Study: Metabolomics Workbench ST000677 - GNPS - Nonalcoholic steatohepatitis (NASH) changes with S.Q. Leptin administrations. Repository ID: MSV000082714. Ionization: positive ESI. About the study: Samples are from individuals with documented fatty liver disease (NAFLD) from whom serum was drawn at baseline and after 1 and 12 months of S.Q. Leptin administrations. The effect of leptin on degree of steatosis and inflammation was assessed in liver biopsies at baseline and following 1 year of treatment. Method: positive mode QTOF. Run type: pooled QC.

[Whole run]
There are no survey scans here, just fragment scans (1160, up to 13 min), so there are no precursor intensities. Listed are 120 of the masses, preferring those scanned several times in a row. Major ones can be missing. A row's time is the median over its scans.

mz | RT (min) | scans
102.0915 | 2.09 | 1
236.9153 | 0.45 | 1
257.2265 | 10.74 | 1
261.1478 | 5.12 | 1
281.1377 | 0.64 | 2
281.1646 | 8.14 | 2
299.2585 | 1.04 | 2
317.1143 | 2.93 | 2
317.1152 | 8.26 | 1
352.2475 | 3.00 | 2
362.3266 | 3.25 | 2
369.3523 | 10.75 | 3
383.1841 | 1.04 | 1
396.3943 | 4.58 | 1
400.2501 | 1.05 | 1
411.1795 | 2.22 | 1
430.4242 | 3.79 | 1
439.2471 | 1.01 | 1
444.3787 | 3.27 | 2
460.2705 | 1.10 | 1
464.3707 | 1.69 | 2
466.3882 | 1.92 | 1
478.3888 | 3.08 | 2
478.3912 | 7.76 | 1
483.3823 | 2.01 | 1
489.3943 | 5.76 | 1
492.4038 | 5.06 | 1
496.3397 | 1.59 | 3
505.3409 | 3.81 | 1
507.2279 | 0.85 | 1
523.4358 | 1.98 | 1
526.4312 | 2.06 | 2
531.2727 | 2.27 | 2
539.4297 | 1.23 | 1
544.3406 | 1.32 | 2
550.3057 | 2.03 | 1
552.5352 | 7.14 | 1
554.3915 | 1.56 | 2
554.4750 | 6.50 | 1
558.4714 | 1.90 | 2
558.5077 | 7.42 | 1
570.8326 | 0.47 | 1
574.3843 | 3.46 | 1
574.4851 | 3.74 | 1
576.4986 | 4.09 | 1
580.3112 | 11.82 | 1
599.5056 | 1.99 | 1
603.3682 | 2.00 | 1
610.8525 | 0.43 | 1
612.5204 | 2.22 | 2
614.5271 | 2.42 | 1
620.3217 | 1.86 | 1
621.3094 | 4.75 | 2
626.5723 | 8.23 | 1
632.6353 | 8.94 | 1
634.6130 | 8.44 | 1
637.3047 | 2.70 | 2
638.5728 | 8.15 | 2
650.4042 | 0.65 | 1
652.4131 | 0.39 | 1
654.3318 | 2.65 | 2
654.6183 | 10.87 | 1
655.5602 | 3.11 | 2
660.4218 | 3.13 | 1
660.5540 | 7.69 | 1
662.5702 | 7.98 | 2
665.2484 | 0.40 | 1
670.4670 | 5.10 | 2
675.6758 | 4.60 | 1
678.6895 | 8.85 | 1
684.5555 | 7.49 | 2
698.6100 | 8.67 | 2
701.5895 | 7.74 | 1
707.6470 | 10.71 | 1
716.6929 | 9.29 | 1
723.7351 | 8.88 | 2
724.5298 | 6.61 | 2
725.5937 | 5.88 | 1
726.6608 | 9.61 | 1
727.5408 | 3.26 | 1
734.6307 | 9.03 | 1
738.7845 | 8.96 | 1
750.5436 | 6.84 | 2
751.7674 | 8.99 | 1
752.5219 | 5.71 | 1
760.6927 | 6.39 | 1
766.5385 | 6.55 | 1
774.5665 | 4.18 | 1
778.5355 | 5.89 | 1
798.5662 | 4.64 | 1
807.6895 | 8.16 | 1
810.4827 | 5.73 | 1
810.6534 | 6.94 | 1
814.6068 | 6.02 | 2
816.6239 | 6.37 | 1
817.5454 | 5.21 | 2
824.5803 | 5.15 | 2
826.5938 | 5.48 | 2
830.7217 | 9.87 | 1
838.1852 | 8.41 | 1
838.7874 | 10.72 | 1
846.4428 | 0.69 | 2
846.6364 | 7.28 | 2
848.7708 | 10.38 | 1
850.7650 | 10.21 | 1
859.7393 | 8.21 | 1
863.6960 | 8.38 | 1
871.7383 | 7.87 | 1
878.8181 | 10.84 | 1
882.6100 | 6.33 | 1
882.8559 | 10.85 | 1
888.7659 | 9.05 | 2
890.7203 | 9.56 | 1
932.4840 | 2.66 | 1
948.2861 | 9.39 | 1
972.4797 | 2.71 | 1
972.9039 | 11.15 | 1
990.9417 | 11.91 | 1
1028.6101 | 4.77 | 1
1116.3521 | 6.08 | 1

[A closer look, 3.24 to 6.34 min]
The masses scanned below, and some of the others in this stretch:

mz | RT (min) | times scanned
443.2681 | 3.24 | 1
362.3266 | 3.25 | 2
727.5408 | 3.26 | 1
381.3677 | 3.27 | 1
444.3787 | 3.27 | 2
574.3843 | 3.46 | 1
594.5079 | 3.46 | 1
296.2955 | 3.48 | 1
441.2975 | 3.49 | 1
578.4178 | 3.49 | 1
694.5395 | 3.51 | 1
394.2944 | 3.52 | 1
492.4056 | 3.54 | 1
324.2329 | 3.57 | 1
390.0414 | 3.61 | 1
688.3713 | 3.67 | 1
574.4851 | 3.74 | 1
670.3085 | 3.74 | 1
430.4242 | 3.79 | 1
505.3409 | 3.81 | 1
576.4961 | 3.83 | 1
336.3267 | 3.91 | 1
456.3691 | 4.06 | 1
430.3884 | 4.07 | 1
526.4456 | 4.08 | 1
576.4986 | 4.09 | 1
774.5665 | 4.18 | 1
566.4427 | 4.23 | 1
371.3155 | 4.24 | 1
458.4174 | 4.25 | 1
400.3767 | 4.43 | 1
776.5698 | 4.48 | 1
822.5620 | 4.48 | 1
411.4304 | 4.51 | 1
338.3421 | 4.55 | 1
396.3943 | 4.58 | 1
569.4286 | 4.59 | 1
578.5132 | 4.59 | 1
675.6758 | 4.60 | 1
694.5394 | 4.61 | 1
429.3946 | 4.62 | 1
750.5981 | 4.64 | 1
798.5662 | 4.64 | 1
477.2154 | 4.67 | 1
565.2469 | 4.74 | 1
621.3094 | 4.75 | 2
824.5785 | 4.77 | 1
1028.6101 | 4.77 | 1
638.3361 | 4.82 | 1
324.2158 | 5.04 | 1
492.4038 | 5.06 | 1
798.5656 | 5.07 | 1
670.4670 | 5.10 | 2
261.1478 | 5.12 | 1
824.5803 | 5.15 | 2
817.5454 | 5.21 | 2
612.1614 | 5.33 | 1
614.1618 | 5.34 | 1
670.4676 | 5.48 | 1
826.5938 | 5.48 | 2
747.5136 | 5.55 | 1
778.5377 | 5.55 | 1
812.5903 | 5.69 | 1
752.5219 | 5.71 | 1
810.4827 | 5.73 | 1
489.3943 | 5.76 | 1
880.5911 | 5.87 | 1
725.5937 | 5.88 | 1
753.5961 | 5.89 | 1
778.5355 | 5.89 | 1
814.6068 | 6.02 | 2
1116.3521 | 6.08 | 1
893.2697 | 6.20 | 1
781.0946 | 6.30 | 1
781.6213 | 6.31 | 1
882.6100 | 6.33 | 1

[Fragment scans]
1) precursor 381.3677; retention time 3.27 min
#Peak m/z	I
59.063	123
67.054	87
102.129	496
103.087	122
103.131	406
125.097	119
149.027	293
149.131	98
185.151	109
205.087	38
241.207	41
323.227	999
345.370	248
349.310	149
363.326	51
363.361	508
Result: By mass alone: 149.131 C11H17+, 67.054 C5H7+. Formula: undetermined. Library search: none.

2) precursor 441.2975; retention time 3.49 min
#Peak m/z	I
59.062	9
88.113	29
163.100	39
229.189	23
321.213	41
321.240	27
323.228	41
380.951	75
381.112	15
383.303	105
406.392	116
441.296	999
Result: Composition C26H42NaO4+; not identified further. Another ion of the same compound would help confirm this.

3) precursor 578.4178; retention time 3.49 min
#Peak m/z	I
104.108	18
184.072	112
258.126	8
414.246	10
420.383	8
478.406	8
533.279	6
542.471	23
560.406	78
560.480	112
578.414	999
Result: Fragments are those of a lysophosphatidylcholine. Mass fits LPC 22:1, C30H60NO7P, as [M+H]+. The chain is known only by its carbons and double bonds.
Assigned peaks: 578.414 precursor; 560.406 C30H59NO6P+ (H2O lost); 420.383 C27H50NO2+; 258.126 C12H21NO3P+; 184.072 C5H15NO4P+; 104.108 C5H14NO+

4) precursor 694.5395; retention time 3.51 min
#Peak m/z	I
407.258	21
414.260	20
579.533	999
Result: Best ion formula, uncertain: C37H77NO8P+. This scan alone may not settle the call.

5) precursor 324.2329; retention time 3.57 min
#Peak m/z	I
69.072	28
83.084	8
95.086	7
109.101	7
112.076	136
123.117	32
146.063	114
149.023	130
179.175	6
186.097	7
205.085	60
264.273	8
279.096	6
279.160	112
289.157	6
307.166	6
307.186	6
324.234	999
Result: By mass alone: 123.117 C9H15+, 112.076 C6H10NO+, 109.101 C8H13+. Formula: undetermined. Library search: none.

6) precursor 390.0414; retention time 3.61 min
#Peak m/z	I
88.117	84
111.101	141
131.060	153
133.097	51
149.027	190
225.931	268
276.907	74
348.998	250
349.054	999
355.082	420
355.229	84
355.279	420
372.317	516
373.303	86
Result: By mass alone: 133.097 C5H13N2O2+, 131.060 C8H7N2+. Formula: undetermined. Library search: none.

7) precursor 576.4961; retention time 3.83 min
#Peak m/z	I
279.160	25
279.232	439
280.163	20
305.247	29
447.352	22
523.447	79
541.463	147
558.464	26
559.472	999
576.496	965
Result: C36H66NO4+; most likely C36H62O4 as [M+NH4]+. No structure assigned. Estimated probability 0.98. Class: Fatty Acyls.
Assigned peaks: 576.496 precursor; 559.472 C36H63O4+ (NH3 lost); 541.463 C36H61O3+ (H2O + NH3 lost); 279.232 C18H31O2+

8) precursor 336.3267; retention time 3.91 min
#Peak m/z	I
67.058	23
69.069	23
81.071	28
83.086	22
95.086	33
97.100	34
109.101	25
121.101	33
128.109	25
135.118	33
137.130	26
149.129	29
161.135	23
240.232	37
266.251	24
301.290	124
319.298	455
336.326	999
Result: Composition C22H42NO+; not identified further. Estimated probability 0.97.
Assigned peaks: 336.326 precursor; 319.298 C22H39O+ (NH3 lost); 301.290 C22H37+ (H2O + NH3 lost); 240.232 C15H30NO+ (C7H12 lost); 121.101 C9H13+; 109.101 C8H13+; 97.100 C7H13+; 95.086 C7H11+; 83.086 C6H11+; 81.071 C6H9+; 69.069 C5H9+

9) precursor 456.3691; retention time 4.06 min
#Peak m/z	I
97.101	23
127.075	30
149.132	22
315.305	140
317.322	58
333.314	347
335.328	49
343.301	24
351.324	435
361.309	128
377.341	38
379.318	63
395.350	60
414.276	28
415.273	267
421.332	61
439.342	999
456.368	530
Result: C26H50NO5+; most likely C26H46O5 as [M+NH4]+. No structure assigned. Estimated probability 0.98.
Possible structures for C26H46O5 [M+NH4]+ (probability): CCCCCCCCCCCCCCCCCC=C1CC(CO)(COC(C)=O)OC1=O: 46%; something else: 54%
Assigned peaks: 456.368 precursor; 439.342 C26H47O5+ (NH3 lost); 421.332 C26H45O4+ (H2O + NH3 lost); 395.350 C25H47O3+ (CH3NO2 lost); 361.309 C24H41O2+; 351.324 C23H43O2+; 333.314 C23H41O+; 315.305 C23H39+

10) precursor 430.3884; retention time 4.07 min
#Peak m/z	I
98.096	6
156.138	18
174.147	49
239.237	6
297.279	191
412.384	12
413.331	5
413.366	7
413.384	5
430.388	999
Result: Composition C25H52NO4+; not identified further. Estimated probability 1.00.
Assigned peaks: 430.388 precursor; 297.279 C19H37O2+; 156.138 C9H18NO+

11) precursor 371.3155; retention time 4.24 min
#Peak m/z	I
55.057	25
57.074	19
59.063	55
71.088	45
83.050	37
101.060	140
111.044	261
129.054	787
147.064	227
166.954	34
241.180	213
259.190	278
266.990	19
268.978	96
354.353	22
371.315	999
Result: [M+H]+, C22H42O4, CCCCC(CC)COC(=O)CCCCC(=O)OCC(CC)CCCC, Di(2-ethylhexyl) adipate [level 2] Regioisomers cannot be ruled out by MS2.
Assigned peaks: 371.315 precursor; 259.190 C14H27O4+; 241.180 C14H25O3+; 147.064 C6H11O4+; 129.054 C6H9O3+; 111.044 C6H7O2+; 101.060 C5H9O2+; 83.050 C5H7O+

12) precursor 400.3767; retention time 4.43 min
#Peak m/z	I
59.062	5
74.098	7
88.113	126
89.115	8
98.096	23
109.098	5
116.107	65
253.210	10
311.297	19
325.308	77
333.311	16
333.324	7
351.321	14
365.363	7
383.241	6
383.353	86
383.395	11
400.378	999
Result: Best ion formula, uncertain: C24H50NO3+. This scan alone may not settle the call. Estimated probability 0.86.
Assigned peaks: 400.378 precursor; 383.353 C24H47O3+ (NH3 lost); 325.308 C21H41O2+ (C3H9NO lost); 116.107 C6H14NO+; 98.096 C6H12N+; 88.113 C5H14N+

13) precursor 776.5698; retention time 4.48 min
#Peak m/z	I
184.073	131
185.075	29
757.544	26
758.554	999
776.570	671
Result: Best ion formula, uncertain: C42H81NO9P+. The selected precursor is its M+2 isotope peak.

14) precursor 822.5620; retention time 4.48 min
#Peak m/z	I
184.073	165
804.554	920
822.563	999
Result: Likely the lipid PC 38:6;O (C46H80NO9P, [M+H]+). Estimated probability 0.83.
Assigned peaks: 822.563 precursor; 804.554 C46H79NO8P+ (H2O lost); 184.073 C5H15NO4P+

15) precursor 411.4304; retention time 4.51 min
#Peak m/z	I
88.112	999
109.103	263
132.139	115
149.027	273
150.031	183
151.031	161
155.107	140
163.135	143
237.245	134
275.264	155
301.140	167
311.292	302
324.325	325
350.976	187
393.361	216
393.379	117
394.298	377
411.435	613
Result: Best ion formula, uncertain: C26H55N2O+.

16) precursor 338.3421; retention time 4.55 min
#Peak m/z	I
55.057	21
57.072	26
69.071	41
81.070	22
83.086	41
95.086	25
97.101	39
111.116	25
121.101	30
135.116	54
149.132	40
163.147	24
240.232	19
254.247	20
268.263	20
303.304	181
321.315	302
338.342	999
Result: FA 22:1 amide, C22H43NO, [M+H]+ (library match). The chain is known only by its carbons and double bonds.
Assigned peaks: 338.342 precursor; 321.315 C22H41O+ (NH3 lost); 303.304 C22H39+ (H2O + NH3 lost); 268.263 C17H34NO+ (C5H10 lost); 254.247 C16H32NO+ (C6H12 lost); 240.232 C15H30NO+ (C7H14 lost); 163.147 C12H19+; 149.132 C11H17+; 135.116 C10H15+; 121.101 C9H13+; 111.116 C8H15+; 97.101 C7H13+; 95.086 C7H11+; 83.086 C6H11+; 81.070 C6H9+

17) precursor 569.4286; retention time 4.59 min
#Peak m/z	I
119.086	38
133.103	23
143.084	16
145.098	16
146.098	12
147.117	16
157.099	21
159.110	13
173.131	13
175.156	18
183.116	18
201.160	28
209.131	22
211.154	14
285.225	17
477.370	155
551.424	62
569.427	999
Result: By mass alone: 147.117 C11H15+, 119.086 C9H11+. Formula: undetermined. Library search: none.

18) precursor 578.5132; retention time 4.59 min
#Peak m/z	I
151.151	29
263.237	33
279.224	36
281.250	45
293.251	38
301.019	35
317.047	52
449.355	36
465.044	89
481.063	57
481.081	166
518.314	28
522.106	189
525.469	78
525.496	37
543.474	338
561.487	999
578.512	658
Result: Mass differences fit NH3 to 561.487, H2O + NH3 to 543.474. Formula candidates: C36H68NO4+ 0.73. The first would be C36H64O4 as [M+NH4]+. Assuming C36H68NO4+: assigned ions: 561.487 C36H65O4+, 543.474 C36H63O3+. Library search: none.

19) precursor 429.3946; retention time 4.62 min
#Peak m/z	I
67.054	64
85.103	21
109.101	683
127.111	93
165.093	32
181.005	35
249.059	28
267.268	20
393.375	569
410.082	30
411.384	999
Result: C26H53O4+; most likely C26H52O4 as [M+H]+. No structure assigned. Estimated probability 1.00. Class: Fatty Acyls.
Assigned peaks: 411.384 C26H51O3+ (H2O lost); 127.111 C8H15O+; 109.101 C8H13+; 67.054 C5H7+

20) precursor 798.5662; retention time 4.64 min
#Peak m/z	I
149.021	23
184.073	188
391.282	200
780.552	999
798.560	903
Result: C44H81NO9P+; most likely C44H80NO9P as [M+H]+. No structure assigned. Estimated probability 0.91.
Assigned peaks: 798.560 precursor; 780.552 C44H79NO8P+ (H2O lost); 184.073 C5H15NO4P+

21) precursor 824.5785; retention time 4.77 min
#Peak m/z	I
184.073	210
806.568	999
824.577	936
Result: Best ion formula, uncertain: C46H83NO9P+. Estimated probability 0.59.
Assigned peaks: 824.577 precursor; 806.568 C46H81NO8P+ (H2O lost); 184.073 C5H15NO4P+

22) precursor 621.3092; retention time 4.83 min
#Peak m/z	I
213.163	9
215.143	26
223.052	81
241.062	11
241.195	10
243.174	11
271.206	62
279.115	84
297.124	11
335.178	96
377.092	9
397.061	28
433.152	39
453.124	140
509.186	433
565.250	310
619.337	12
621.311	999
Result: C33H51O7P2+; most likely C33H50O7P2 as [M+H]+. No structure assigned. Estimated probability 0.94.
Assigned peaks: 621.311 precursor; 565.250 C29H43O7P2+ (C4H8 lost); 509.186 C25H35O7P2+; 453.124 C21H27O7P2+; 433.152 C19H31O7P2+; 397.061 C17H19O7P2+; 271.206 C19H27O+; 223.052 C11H12O3P+; 215.143 C15H19O+

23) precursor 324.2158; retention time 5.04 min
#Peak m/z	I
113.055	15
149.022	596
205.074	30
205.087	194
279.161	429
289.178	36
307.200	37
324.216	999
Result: Best ion formula, uncertain: C18H30NO4+. This scan alone may not settle the call.

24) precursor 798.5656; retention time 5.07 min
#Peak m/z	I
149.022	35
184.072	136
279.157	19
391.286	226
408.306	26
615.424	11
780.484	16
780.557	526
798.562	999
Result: Composition C44H81NO9P+; not identified further.

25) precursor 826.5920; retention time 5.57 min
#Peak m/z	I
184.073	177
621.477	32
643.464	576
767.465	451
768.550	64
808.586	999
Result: Tentatively the lipid PC 38:4;O (C46H84NO9P, [M+H]+). This scan alone may not settle the call. Estimated probability 0.60.
Assigned peaks: 808.586 C46H83NO8P+ (H2O lost); 768.550 C43H79NO8P+ (C3H6O lost); 184.073 C5H15NO4P+

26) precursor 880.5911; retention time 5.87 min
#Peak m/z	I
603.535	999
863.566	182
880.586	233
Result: C45H87NO13P+; most likely C45H83O13P as [M+NH4]+. No structure assigned. Estimated probability 0.82.
Assigned peaks: 880.586 precursor; 863.566 C45H84O13P+ (NH3 lost); 603.535 C39H71O4+

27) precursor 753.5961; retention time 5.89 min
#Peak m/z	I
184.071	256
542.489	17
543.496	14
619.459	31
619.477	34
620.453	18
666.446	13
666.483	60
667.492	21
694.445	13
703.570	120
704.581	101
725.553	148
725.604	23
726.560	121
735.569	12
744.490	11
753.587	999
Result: Best ion formula, uncertain: C43H82N2O6P+.

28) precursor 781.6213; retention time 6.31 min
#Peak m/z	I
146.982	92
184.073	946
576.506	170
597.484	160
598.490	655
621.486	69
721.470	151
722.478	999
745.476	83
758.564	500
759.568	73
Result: Composition C45H86N2O6P+; not identified further.

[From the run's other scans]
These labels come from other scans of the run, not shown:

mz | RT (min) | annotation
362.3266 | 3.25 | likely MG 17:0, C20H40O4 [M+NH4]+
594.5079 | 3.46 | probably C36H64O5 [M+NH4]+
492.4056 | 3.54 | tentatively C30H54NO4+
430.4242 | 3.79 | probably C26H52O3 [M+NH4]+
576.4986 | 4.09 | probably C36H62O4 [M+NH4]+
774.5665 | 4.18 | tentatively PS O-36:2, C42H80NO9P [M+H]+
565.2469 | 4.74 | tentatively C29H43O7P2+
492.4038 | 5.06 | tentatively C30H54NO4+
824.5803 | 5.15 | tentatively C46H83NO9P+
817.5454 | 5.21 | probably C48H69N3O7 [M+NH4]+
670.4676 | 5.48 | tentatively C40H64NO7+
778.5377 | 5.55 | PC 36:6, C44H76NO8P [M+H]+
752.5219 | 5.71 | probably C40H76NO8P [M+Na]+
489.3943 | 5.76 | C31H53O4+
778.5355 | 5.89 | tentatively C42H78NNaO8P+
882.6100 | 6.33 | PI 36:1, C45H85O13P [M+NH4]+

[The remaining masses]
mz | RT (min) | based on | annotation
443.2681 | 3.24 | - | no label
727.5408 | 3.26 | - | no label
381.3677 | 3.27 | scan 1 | no label
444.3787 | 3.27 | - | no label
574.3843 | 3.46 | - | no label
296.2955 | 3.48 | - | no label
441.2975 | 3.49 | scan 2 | probably C26H42NaO4+
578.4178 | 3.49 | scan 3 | LPC 22:1, C30H60NO7P [M+H]+
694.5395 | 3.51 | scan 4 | tentatively C37H77NO8P+
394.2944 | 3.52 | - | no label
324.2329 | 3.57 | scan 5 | no label
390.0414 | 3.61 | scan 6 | no label
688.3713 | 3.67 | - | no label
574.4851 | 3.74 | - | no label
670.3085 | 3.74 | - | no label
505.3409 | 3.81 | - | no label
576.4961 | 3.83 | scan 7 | probably C36H62O4 [M+NH4]+
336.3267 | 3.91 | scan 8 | C22H42NO+
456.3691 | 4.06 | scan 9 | probably C26H46O5 [M+NH4]+
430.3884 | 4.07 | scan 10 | C25H52NO4+
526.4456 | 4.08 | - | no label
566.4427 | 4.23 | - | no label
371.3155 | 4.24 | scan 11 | putatively Di(2-ethylhexyl) adipate, C22H42O4 [M+H]+, usually a lab contaminant
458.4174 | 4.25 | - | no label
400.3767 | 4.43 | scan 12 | tentatively C24H50NO3+
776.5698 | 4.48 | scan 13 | perhaps an isotope peak of C42H81NO9P+
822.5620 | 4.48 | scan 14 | likely PC 38:6;O, C46H80NO9P [M+H]+
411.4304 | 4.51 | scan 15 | tentatively C26H55N2O+
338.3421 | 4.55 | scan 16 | putatively FA 22:1 amide, C22H43NO [M+H]+, usually a lab contaminant
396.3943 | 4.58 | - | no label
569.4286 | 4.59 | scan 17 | no label
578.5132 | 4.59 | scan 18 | no label
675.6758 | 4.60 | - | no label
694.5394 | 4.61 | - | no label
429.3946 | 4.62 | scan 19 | probably C26H52O4 [M+H]+
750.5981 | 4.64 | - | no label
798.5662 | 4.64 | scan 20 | probably C44H80NO9P [M+H]+
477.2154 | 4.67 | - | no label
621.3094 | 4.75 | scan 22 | probably C33H50O7P2 [M+H]+
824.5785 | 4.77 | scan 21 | tentatively C46H83NO9P+
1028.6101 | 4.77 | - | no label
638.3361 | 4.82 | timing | probably [M+NH4]+ of the molecule that gives 621.3094 (C33H50O7P2)
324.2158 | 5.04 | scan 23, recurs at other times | tentatively C18H30NO4+ (perhaps background, or a peak's tail)
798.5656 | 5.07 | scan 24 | probably C44H81NO9P+
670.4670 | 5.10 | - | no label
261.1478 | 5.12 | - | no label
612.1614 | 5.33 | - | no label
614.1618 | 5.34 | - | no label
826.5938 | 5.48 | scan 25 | tentatively PC 38:4;O, C46H84NO9P [M+H]+
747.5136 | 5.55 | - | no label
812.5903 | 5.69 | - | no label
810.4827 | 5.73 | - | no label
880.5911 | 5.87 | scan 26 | probably C45H83O13P [M+NH4]+
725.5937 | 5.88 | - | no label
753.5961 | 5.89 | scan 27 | tentatively C43H82N2O6P+
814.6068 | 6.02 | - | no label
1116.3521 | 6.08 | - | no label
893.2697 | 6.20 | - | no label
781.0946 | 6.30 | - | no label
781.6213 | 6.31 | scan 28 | probably C45H86N2O6P+

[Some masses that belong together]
- At 4.75 min, 2 masses probably come from one molecule, C33H50O7P2: 621.3094 [M+H]+ and 638.3361 [M+NH4]+.